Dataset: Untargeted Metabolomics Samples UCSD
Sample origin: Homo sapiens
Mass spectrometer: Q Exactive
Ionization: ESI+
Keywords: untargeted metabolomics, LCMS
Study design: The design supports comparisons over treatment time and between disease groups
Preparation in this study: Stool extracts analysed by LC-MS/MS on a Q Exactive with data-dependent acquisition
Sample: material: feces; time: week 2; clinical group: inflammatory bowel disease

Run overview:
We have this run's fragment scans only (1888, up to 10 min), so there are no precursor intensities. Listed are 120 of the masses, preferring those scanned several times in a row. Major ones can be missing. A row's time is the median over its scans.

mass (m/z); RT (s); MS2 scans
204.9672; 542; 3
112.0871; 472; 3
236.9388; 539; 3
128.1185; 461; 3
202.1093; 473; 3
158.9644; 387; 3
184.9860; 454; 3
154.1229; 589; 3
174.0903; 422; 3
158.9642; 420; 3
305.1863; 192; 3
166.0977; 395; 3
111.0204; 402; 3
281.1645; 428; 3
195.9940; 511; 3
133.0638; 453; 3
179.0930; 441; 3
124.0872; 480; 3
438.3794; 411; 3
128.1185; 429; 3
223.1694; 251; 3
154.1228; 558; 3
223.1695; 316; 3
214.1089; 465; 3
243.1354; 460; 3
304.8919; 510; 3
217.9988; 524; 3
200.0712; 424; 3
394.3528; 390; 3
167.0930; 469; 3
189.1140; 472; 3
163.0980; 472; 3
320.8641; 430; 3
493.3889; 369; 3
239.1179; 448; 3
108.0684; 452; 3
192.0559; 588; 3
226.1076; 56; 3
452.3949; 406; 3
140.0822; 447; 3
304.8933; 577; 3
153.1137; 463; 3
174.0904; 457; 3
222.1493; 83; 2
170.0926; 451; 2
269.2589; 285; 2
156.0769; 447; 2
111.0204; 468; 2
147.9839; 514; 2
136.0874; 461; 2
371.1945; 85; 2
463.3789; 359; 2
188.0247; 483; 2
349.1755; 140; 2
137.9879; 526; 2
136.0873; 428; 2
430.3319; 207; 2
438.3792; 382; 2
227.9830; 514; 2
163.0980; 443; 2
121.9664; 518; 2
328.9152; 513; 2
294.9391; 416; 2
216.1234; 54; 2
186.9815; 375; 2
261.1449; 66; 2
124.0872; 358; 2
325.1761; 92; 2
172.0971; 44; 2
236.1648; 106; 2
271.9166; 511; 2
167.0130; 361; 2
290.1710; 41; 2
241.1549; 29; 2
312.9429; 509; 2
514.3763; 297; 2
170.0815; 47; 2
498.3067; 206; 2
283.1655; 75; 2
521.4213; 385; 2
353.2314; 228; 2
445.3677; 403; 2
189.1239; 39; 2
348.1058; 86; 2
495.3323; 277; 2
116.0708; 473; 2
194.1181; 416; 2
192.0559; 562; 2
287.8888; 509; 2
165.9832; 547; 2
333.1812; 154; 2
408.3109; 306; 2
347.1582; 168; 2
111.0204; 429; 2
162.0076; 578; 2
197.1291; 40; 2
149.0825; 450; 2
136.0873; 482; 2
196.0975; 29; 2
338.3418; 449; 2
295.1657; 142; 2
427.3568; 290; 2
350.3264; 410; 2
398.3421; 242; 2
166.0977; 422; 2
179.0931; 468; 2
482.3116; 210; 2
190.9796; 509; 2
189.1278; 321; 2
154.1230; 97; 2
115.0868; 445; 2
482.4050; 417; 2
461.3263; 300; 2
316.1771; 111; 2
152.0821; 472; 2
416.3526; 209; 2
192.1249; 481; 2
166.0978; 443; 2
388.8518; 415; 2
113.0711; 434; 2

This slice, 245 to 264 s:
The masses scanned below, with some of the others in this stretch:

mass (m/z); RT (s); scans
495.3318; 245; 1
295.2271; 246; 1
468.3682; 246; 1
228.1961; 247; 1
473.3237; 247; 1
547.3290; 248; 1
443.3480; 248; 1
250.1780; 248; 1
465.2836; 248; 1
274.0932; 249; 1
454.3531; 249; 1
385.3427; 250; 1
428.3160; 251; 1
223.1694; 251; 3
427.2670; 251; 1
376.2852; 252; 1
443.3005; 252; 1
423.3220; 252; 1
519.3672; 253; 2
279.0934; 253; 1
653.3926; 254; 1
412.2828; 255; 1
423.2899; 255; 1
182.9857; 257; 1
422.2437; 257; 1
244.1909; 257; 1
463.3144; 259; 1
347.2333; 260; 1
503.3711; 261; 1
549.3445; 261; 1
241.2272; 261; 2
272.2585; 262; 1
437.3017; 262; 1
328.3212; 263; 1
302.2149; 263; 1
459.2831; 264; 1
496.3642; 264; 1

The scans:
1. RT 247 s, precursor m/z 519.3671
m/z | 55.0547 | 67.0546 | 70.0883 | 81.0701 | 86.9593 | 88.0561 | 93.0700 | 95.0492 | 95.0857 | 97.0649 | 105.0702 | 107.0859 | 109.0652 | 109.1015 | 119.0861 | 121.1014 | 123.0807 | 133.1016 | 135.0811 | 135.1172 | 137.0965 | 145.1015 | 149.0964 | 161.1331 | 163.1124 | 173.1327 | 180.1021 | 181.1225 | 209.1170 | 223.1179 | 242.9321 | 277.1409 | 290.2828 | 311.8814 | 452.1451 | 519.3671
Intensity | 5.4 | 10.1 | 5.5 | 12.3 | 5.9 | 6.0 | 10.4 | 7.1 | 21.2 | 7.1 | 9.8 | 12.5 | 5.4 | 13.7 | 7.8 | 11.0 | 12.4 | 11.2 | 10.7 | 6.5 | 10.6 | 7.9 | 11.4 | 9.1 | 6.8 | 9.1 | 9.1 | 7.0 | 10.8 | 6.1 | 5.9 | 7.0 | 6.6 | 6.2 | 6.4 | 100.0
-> By mass alone: 173.1327 C13H17+, 163.1124 C11H15O+, 161.1331 C12H17+, 149.0964 C10H13O+, 145.1015 C11H13+, 137.0965 C9H13O+, 135.1172 C10H15+, 135.0811 C9H11O+, 133.1016 C10H13+, 123.0807 C8H11O+, 121.1014 C9H13+, 119.0861 C9H11+, 109.1015 C8H13+, 109.0652 C7H9O+, 107.0859 C8H11+, 105.0702 C8H9+, 97.0649 C6H9O+, 95.0857 C7H11+, 95.0492 C6H7O+, 93.0700 C7H9+, 81.0701 C6H9+, 67.0546 C5H7+, 55.0547 C4H7+. Tentative formulas, best first: C31H51O6+ 0.38. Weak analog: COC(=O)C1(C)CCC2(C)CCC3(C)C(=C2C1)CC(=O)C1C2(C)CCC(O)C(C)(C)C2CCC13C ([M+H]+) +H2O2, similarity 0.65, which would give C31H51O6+.

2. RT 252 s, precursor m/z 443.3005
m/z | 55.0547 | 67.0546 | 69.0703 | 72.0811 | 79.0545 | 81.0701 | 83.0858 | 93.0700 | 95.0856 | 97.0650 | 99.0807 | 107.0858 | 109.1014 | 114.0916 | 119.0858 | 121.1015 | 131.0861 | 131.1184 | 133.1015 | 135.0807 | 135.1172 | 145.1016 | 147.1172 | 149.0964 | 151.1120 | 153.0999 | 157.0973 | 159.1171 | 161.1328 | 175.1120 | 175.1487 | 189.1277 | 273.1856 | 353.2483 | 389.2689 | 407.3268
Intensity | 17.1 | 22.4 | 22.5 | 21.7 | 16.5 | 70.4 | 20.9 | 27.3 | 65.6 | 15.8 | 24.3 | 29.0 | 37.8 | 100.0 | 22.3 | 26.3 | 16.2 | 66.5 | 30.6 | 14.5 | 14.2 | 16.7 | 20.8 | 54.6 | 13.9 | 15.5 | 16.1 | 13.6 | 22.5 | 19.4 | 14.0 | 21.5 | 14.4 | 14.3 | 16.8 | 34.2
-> Mass differences fit 3 H2O to 389.2689. By mass alone: 161.1328 C12H17+, 159.1171 C12H15+, 157.0973 C7H13N2O2+, 151.1120 C10H15O+, 149.0964 C10H13O+, 147.1172 C11H15+, 145.1016 C11H13+, 135.1172 C10H15+, 135.0807 C9H11O+, 133.1015 C10H13+, 131.1184 C6H15N2O+, 131.0861 C10H11+, 121.1015 C9H13+, 119.0858 C9H11+, 114.0916 C6H12NO+, 109.1014 C8H13+, 107.0858 C8H11+, 99.0807 C6H11O+, 97.0650 C6H9O+, 95.0856 C7H11+, 93.0700 C7H9+, 83.0858 C6H11+, 81.0701 C6H9+, 79.0545 C6H7+, 72.0811 C4H10N+, 69.0703 C5H9+, 67.0546 C5H7+, 55.0547 C4H7+.

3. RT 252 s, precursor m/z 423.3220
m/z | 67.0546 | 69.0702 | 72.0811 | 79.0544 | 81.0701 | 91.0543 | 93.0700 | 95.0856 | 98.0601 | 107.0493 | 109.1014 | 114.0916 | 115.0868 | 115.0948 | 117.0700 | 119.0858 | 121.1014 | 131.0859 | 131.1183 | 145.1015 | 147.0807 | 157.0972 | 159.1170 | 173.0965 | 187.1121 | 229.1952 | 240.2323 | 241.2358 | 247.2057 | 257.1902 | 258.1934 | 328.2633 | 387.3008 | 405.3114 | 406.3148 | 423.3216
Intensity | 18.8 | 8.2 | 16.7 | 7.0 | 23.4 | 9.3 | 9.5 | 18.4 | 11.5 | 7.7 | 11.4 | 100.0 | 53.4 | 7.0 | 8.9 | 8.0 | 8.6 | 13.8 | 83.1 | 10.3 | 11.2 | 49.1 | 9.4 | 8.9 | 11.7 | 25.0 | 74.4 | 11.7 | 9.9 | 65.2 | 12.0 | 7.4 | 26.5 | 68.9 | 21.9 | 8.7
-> C24H43N2O4+; most likely C24H42N2O4 as [M+H]+. No structure assigned. Confidence 0.87.
Fragment ions:
- 67.0546 C5H7+
- 69.0702 C5H9+
- 72.0811 C4H10N+
- 79.0544 C6H7+
- 81.0701 C6H9+
- 91.0543 C7H7+
- 93.0700 C7H9+
- 95.0856 C7H11+
- 98.0601 C5H8NO+
- 107.0493 C7H7O+
- 109.1014 C8H13+
- 114.0916 C6H12NO+
- 115.0868 C5H11N2O+
- 117.0700 C9H9+
- 119.0858 C9H11+
- 121.1014 C9H13+
- 131.0859 C10H11+
- 131.1183 C6H15N2O+
- 145.1015 C11H13+
- 147.0807 C10H11O+
- 157.0972 C7H13N2O2+
- 159.1170 C12H15+
- 173.0965 C12H13O+
- 187.1121 C13H15O+
- 229.1952 C17H25+
- 240.2323 C15H30NO+
- 247.2057 C17H27O+
- 328.2633 C22H34NO+
- 387.3008 C24H39N2O2+ loss of 2 H2O
- 405.3114 C24H41N2O3+ loss of H2O
- 423.3216 precursor

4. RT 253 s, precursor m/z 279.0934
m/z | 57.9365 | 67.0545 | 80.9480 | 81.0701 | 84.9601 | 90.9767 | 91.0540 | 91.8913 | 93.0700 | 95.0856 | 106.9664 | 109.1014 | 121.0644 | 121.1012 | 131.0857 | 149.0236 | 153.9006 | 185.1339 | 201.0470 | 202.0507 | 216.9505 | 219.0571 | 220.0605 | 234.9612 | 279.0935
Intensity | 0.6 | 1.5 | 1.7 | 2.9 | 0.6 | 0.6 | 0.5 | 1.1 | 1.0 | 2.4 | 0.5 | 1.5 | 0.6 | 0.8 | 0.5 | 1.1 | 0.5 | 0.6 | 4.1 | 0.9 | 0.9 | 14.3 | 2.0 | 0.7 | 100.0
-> Best ion formula, uncertain: C18H16OP+.

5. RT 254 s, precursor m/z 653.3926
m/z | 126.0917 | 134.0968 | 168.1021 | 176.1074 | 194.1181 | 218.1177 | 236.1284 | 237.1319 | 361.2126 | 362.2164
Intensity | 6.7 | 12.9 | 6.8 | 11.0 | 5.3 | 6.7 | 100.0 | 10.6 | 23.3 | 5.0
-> By mass alone: 134.0968 C9H12N+, 126.0917 C7H12NO+.

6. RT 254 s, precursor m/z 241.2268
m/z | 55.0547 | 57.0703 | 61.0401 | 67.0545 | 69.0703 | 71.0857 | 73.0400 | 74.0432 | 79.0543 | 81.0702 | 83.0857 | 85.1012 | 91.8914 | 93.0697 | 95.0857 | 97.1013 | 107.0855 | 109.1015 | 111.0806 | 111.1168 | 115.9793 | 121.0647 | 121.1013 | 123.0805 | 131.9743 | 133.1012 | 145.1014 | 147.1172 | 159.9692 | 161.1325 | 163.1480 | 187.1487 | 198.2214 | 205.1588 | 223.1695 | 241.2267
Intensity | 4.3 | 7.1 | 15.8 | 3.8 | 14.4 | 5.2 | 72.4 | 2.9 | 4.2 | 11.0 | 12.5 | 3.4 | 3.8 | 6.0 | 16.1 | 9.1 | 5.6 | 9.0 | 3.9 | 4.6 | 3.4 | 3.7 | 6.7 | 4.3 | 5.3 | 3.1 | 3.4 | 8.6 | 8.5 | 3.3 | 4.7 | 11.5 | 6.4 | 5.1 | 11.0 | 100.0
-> C14H29N2O+; most likely C14H28N2O as [M+H]+. No structure assigned. Confidence 0.79.
Fragment ions:
- 55.0547 C4H7+
- 57.0703 C4H9+
- 67.0545 C5H7+
- 69.0703 C5H9+
- 71.0857 C5H11+
- 73.0400 C2H5N2O+
- 79.0543 C6H7+
- 81.0702 C6H9+
- 83.0857 C6H11+
- 85.1012 C6H13+
- 93.0697 C7H9+
- 95.0857 C7H11+
- 97.1013 C7H13+
- 107.0855 C8H11+
- 109.1015 C8H13+
- 111.0806 C7H11O+
- 111.1168 C8H15+
- 121.0647 C8H9O+
- 121.1013 C9H13+
- 123.0805 C8H11O+
- 163.1480 C12H19+
- 198.2214 C13H28N+ loss of HNCO
- 241.2267 precursor

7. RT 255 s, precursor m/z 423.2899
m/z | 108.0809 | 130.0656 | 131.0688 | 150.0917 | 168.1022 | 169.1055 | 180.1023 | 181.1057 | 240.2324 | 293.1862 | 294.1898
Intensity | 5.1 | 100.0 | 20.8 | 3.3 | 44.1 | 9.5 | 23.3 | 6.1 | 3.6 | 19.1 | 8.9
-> By mass alone: 130.0656 C9H8N+, 108.0809 C7H10N+.

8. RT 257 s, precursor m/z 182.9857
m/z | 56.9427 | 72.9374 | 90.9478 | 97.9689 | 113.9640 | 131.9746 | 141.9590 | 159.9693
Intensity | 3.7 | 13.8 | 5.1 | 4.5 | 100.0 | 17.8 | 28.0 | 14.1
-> Reads as inorganic or metal-containing ion. Confidence 0.80.

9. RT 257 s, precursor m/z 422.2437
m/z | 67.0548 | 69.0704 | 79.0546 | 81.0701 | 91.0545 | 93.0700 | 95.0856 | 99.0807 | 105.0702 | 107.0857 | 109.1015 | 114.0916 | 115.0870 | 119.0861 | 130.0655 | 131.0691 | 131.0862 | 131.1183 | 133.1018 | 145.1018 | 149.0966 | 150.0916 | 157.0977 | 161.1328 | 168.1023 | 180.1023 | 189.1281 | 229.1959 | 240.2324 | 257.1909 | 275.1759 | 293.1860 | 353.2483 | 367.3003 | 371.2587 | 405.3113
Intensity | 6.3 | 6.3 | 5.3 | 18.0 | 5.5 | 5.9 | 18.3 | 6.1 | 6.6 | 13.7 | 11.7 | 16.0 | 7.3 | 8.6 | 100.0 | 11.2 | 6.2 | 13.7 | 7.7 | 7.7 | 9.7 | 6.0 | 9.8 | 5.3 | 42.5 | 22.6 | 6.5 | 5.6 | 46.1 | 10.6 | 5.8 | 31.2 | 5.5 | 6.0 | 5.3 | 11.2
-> C25H32N3O3+; most likely C25H31N3O3 as [M+H]+. No structure assigned. A better scan would help confirm this. Confidence 0.82.
Fragment ions:
- 67.0548 C5H7+
- 69.0704 C5H9+
- 79.0546 C6H7+
- 81.0701 C6H9+
- 91.0545 C7H7+
- 93.0700 C7H9+
- 95.0856 C7H11+
- 99.0807 C6H11O+
- 105.0702 C8H9+
- 107.0857 C8H11+
- 109.1015 C8H13+
- 114.0916 C6H12NO+
- 115.0870 C5H11N2O+
- 119.0861 C9H11+
- 130.0655 C9H8N+
- 131.0862 C10H11+
- 131.1183 C6H15N2O+
- 133.1018 C10H13+
- 145.1018 C11H13+
- 149.0966 C10H13O+
- 150.0916 C9H12NO+
- 157.0977 C7H13N2O2+
- 161.1328 C12H17+
- 168.1023 C9H14NO2+
- 180.1023 C10H14NO2+
- 189.1281 C13H17O+
- 229.1959 C17H25+
- 257.1909 C18H25O+
- 275.1759 C16H23N2O2+
- 293.1860 C16H25N2O3+

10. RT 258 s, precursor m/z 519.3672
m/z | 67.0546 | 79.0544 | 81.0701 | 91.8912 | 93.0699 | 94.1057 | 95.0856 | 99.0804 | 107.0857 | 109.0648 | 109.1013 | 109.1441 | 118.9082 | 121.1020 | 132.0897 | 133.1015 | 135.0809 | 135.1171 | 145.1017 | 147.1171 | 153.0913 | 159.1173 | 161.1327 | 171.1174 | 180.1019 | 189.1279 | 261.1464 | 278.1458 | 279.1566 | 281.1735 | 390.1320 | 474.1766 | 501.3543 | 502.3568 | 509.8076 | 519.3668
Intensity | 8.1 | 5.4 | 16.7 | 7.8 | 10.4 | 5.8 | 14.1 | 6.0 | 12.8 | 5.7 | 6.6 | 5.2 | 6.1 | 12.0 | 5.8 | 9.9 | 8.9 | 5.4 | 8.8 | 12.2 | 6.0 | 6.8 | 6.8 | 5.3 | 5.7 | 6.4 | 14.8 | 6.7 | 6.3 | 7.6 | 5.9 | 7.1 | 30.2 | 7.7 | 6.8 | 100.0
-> By mass alone: 171.1174 C13H15+, 161.1327 C12H17+, 159.1173 C12H15+, 147.1171 C11H15+, 145.1017 C11H13+, 135.1171 C10H15+, 135.0809 C9H11O+, 133.1015 C10H13+, 121.1020 C9H13+, 109.1013 C8H13+, 109.0648 C7H9O+, 107.0857 C8H11+, 99.0804 C6H11O+, 95.0856 C7H11+, 93.0699 C7H9+, 81.0701 C6H9+, 79.0544 C6H7+, 67.0546 C5H7+.

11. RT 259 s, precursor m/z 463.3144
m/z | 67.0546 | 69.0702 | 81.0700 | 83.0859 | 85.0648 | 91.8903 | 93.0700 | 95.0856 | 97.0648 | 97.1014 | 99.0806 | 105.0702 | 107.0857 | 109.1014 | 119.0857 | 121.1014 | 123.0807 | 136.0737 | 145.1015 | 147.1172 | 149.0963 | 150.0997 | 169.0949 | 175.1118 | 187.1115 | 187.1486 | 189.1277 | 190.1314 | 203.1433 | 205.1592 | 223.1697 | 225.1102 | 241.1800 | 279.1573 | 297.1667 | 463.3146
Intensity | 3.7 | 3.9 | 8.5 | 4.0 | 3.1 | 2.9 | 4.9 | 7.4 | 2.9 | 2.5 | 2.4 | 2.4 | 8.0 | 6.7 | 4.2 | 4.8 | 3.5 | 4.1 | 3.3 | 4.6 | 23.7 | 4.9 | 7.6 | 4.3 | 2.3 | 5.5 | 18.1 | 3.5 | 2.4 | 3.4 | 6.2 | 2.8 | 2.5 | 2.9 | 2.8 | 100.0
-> By mass alone: 149.0963 C10H13O+, 147.1172 C11H15+, 145.1015 C11H13+, 123.0807 C8H11O+, 121.1014 C9H13+, 119.0857 C9H11+, 109.1014 C8H13+, 107.0857 C8H11+, 105.0702 C8H9+, 99.0806 C6H11O+, 97.1014 C7H13+, 97.0648 C6H9O+, 95.0856 C7H11+, 93.0700 C7H9+, 85.0648 C5H9O+, 83.0859 C6H11+, 81.0700 C6H9+, 69.0702 C5H9+, 67.0546 C5H7+.

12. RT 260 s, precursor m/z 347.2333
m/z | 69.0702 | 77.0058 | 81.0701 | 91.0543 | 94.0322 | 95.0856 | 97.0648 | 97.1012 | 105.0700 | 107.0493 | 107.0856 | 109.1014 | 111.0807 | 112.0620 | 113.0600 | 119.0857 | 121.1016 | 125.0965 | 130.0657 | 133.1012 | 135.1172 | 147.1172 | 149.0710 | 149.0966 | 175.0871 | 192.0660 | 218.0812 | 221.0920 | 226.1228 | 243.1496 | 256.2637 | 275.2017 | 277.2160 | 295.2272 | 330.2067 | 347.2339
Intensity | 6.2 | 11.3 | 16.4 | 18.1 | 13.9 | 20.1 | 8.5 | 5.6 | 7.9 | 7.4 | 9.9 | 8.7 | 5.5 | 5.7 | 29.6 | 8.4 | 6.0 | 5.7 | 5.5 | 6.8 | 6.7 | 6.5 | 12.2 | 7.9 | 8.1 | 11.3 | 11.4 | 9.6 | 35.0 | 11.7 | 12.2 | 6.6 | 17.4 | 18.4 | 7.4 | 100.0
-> Best ion formula, uncertain: C20H31N2O3+. Confidence 0.57.
Fragment ions:
- 69.0702 C5H9+
- 81.0701 C6H9+
- 91.0543 C7H7+
- 95.0856 C7H11+
- 97.0648 C6H9O+
- 97.1012 C7H13+
- 105.0700 C8H9+
- 107.0493 C7H7O+
- 107.0856 C8H11+
- 109.1014 C8H13+
- 111.0807 C7H11O+
- 113.0600 C6H9O2+
- 119.0857 C9H11+
- 121.1016 C9H13+
- 125.0965 C8H13O+
- 130.0657 C9H8N+
- 133.1012 C10H13+
- 135.1172 C10H15+
- 147.1172 C11H15+
- 149.0710 C8H9N2O+
- 149.0966 C10H13O+
- 175.0871 C10H11N2O+
- 192.0660 C10H10NO3+
- 218.0812 C12H12NO3+
- 221.0920 C11H13N2O3+
- 243.1496 C15H19N2O+
- 275.2017 C18H27O2+ loss of C2H4N2O
- 277.2160 C18H29O2+ loss of C2H2N2O
- 330.2067 C20H28NO3+ loss of NH3
- 347.2339 precursor
Chance of each structure for C20H27NO3 [M+NH4]+:
- Trilostane, CC12CCC3C(CCC45OC4C(=O)C(C#N)CC35C)C1CCC2O: 0.19
- none of these: 0.81

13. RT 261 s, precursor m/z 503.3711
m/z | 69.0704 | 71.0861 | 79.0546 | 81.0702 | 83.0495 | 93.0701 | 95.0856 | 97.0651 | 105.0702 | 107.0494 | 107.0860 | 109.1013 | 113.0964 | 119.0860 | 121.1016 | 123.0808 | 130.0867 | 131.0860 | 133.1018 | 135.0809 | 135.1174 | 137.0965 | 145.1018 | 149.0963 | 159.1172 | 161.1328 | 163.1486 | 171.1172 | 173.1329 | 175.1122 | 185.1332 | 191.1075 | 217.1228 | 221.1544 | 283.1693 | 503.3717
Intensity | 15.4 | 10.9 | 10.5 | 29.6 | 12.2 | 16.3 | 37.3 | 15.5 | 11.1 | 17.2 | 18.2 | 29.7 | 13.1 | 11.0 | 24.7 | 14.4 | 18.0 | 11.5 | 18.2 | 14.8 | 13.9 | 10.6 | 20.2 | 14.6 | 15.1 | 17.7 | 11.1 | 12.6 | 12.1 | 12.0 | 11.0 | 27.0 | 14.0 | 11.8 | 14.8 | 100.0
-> Best ion formula, uncertain: C29H52NaO5+. Another ion of the same compound would help confirm this. Confidence 0.67.
Fragment ions:
- 69.0704 C5H9+
- 71.0861 C5H11+
- 79.0546 C6H7+
- 81.0702 C6H9+
- 83.0495 C5H7O+
- 93.0701 C7H9+
- 95.0856 C7H11+
- 97.0651 C6H9O+
- 105.0702 C8H9+
- 107.0494 C7H7O+
- 107.0860 C8H11+
- 109.1013 C8H13+
- 113.0964 C7H13O+
- 119.0860 C9H11+
- 121.1016 C9H13+
- 123.0808 C8H11O+
- 131.0860 C10H11+
- 133.1018 C10H13+
- 135.0809 C9H11O+
- 135.1174 C10H15+
- 137.0965 C9H13O+
- 145.1018 C11H13+
- 149.0963 C10H13O+
- 159.1172 C12H15+
- 161.1328 C12H17+
- 163.1486 C12H19+
- 171.1172 C13H15+
- 173.1329 C13H17+
- 175.1122 C12H15O+
- 185.1332 C14H17+
- 191.1075 C12H15O2+
- 217.1228 C14H17O2+
- 221.1544 C14H21O2+
- 503.3717 precursor

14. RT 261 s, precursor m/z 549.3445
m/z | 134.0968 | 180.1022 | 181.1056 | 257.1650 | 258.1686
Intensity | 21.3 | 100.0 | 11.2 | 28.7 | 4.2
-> By mass alone: 134.0968 C9H12N+. Tentative formulas, best first: C32H45N4O4+ 0.23.

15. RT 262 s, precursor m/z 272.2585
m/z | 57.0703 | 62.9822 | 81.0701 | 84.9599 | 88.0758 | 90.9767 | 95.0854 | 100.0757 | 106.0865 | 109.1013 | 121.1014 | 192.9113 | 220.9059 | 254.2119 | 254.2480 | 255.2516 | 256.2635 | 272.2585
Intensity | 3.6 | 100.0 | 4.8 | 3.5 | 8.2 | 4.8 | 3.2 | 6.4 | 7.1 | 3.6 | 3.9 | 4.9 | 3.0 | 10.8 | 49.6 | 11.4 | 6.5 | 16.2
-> Ion formula C16H34NO2+; adduct and structure open. Some main peaks are unassigned, so the spectrum may be mixed.

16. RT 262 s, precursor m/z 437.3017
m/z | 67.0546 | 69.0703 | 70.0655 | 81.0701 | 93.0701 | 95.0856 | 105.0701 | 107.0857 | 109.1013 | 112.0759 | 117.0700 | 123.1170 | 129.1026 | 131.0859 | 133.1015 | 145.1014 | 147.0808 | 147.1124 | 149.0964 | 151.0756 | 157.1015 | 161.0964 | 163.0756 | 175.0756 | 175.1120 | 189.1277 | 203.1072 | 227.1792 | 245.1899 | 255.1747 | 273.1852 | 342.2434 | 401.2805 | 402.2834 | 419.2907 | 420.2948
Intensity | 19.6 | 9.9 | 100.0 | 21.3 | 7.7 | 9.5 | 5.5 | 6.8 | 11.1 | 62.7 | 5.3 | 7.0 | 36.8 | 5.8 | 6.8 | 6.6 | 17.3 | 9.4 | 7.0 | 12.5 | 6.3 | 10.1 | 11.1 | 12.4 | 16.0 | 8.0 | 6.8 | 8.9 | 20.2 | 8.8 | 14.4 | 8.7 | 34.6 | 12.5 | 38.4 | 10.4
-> Best ion formula, uncertain: C24H41N2O5+. Confidence 0.64.
Fragment ions:
- 67.0546 C5H7+
- 69.0703 C5H9+
- 70.0655 C4H8N+
- 81.0701 C6H9+
- 93.0701 C7H9+
- 95.0856 C7H11+
- 105.0701 C8H9+
- 107.0857 C8H11+
- 109.1013 C8H13+
- 112.0759 C6H10NO+
- 117.0700 C9H9+
- 123.1170 C9H15+
- 129.1026 C6H13N2O+
- 131.0859 C10H11+
- 133.1015 C10H13+
- 145.1014 C11H13+
- 147.0808 C10H11O+
- 147.1124 C6H15N2O2+
- 149.0964 C10H13O+
- 151.0756 C9H11O2+
- 157.1015 C12H13+
- 161.0964 C11H13O+
- 163.0756 C10H11O2+
- 175.0756 C11H11O2+
- 175.1120 C12H15O+
- 189.1277 C13H17O+
- 203.1072 C13H15O2+
- 227.1792 C17H23+
- 245.1899 C17H25O+
- 273.1852 C18H25O2+
- 342.2434 C22H32NO2+
- 401.2805 C24H37N2O3+ loss of 2 H2O
- 419.2907 C24H39N2O4+ loss of H2O

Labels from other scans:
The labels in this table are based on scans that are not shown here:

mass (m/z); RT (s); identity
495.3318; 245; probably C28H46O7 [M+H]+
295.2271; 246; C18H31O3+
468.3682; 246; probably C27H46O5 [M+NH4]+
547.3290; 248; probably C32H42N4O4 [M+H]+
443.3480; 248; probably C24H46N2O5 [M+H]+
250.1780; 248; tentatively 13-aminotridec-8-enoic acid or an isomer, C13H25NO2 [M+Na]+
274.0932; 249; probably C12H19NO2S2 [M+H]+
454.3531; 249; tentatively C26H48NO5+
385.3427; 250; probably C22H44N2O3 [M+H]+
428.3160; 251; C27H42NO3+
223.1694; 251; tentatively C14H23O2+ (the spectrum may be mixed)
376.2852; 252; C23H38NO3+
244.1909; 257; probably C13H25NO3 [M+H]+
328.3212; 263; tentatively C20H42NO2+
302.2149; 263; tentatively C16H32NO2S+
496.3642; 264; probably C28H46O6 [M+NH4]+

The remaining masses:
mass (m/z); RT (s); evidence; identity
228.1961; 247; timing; probably [M+H]+ of the molecule that gives 250.1780 (tentatively 13-aminotridec-8-enoic acid or an isomer)
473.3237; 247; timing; probably [M+Na]+ of the molecule that gives 468.3682 (C27H46O5)
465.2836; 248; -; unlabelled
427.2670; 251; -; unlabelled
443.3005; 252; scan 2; unlabelled
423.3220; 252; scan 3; probably C24H42N2O4 [M+H]+
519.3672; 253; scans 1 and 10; unlabelled
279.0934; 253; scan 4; tentatively C18H16OP+
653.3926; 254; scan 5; unlabelled
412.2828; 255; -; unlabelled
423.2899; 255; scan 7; unlabelled
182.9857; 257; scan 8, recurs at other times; probably an inorganic or metal-containing ion (perhaps background, or a peak's tail)
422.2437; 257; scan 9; probably C25H31N3O3 [M+H]+
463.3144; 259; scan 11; unlabelled
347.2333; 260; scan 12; tentatively C20H31N2O3+
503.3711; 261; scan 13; tentatively C29H52NaO5+
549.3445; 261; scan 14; unlabelled
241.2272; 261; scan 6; probably C14H28N2O [M+H]+
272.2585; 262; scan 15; probably C16H34NO2+ (the spectrum may be mixed)
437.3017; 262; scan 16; tentatively C24H41N2O5+
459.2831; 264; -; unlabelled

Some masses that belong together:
- At 246 s, 2 masses probably come from one molecule, C27H46O5: 468.3682 [M+NH4]+ and 473.3237 [M+Na]+.
- At 248 s, 2 masses probably come from one molecule, tentatively 13-aminotridec-8-enoic acid or an isomer (C13H25NO2): 250.1780 [M+Na]+ and 228.1961 [M+H]+.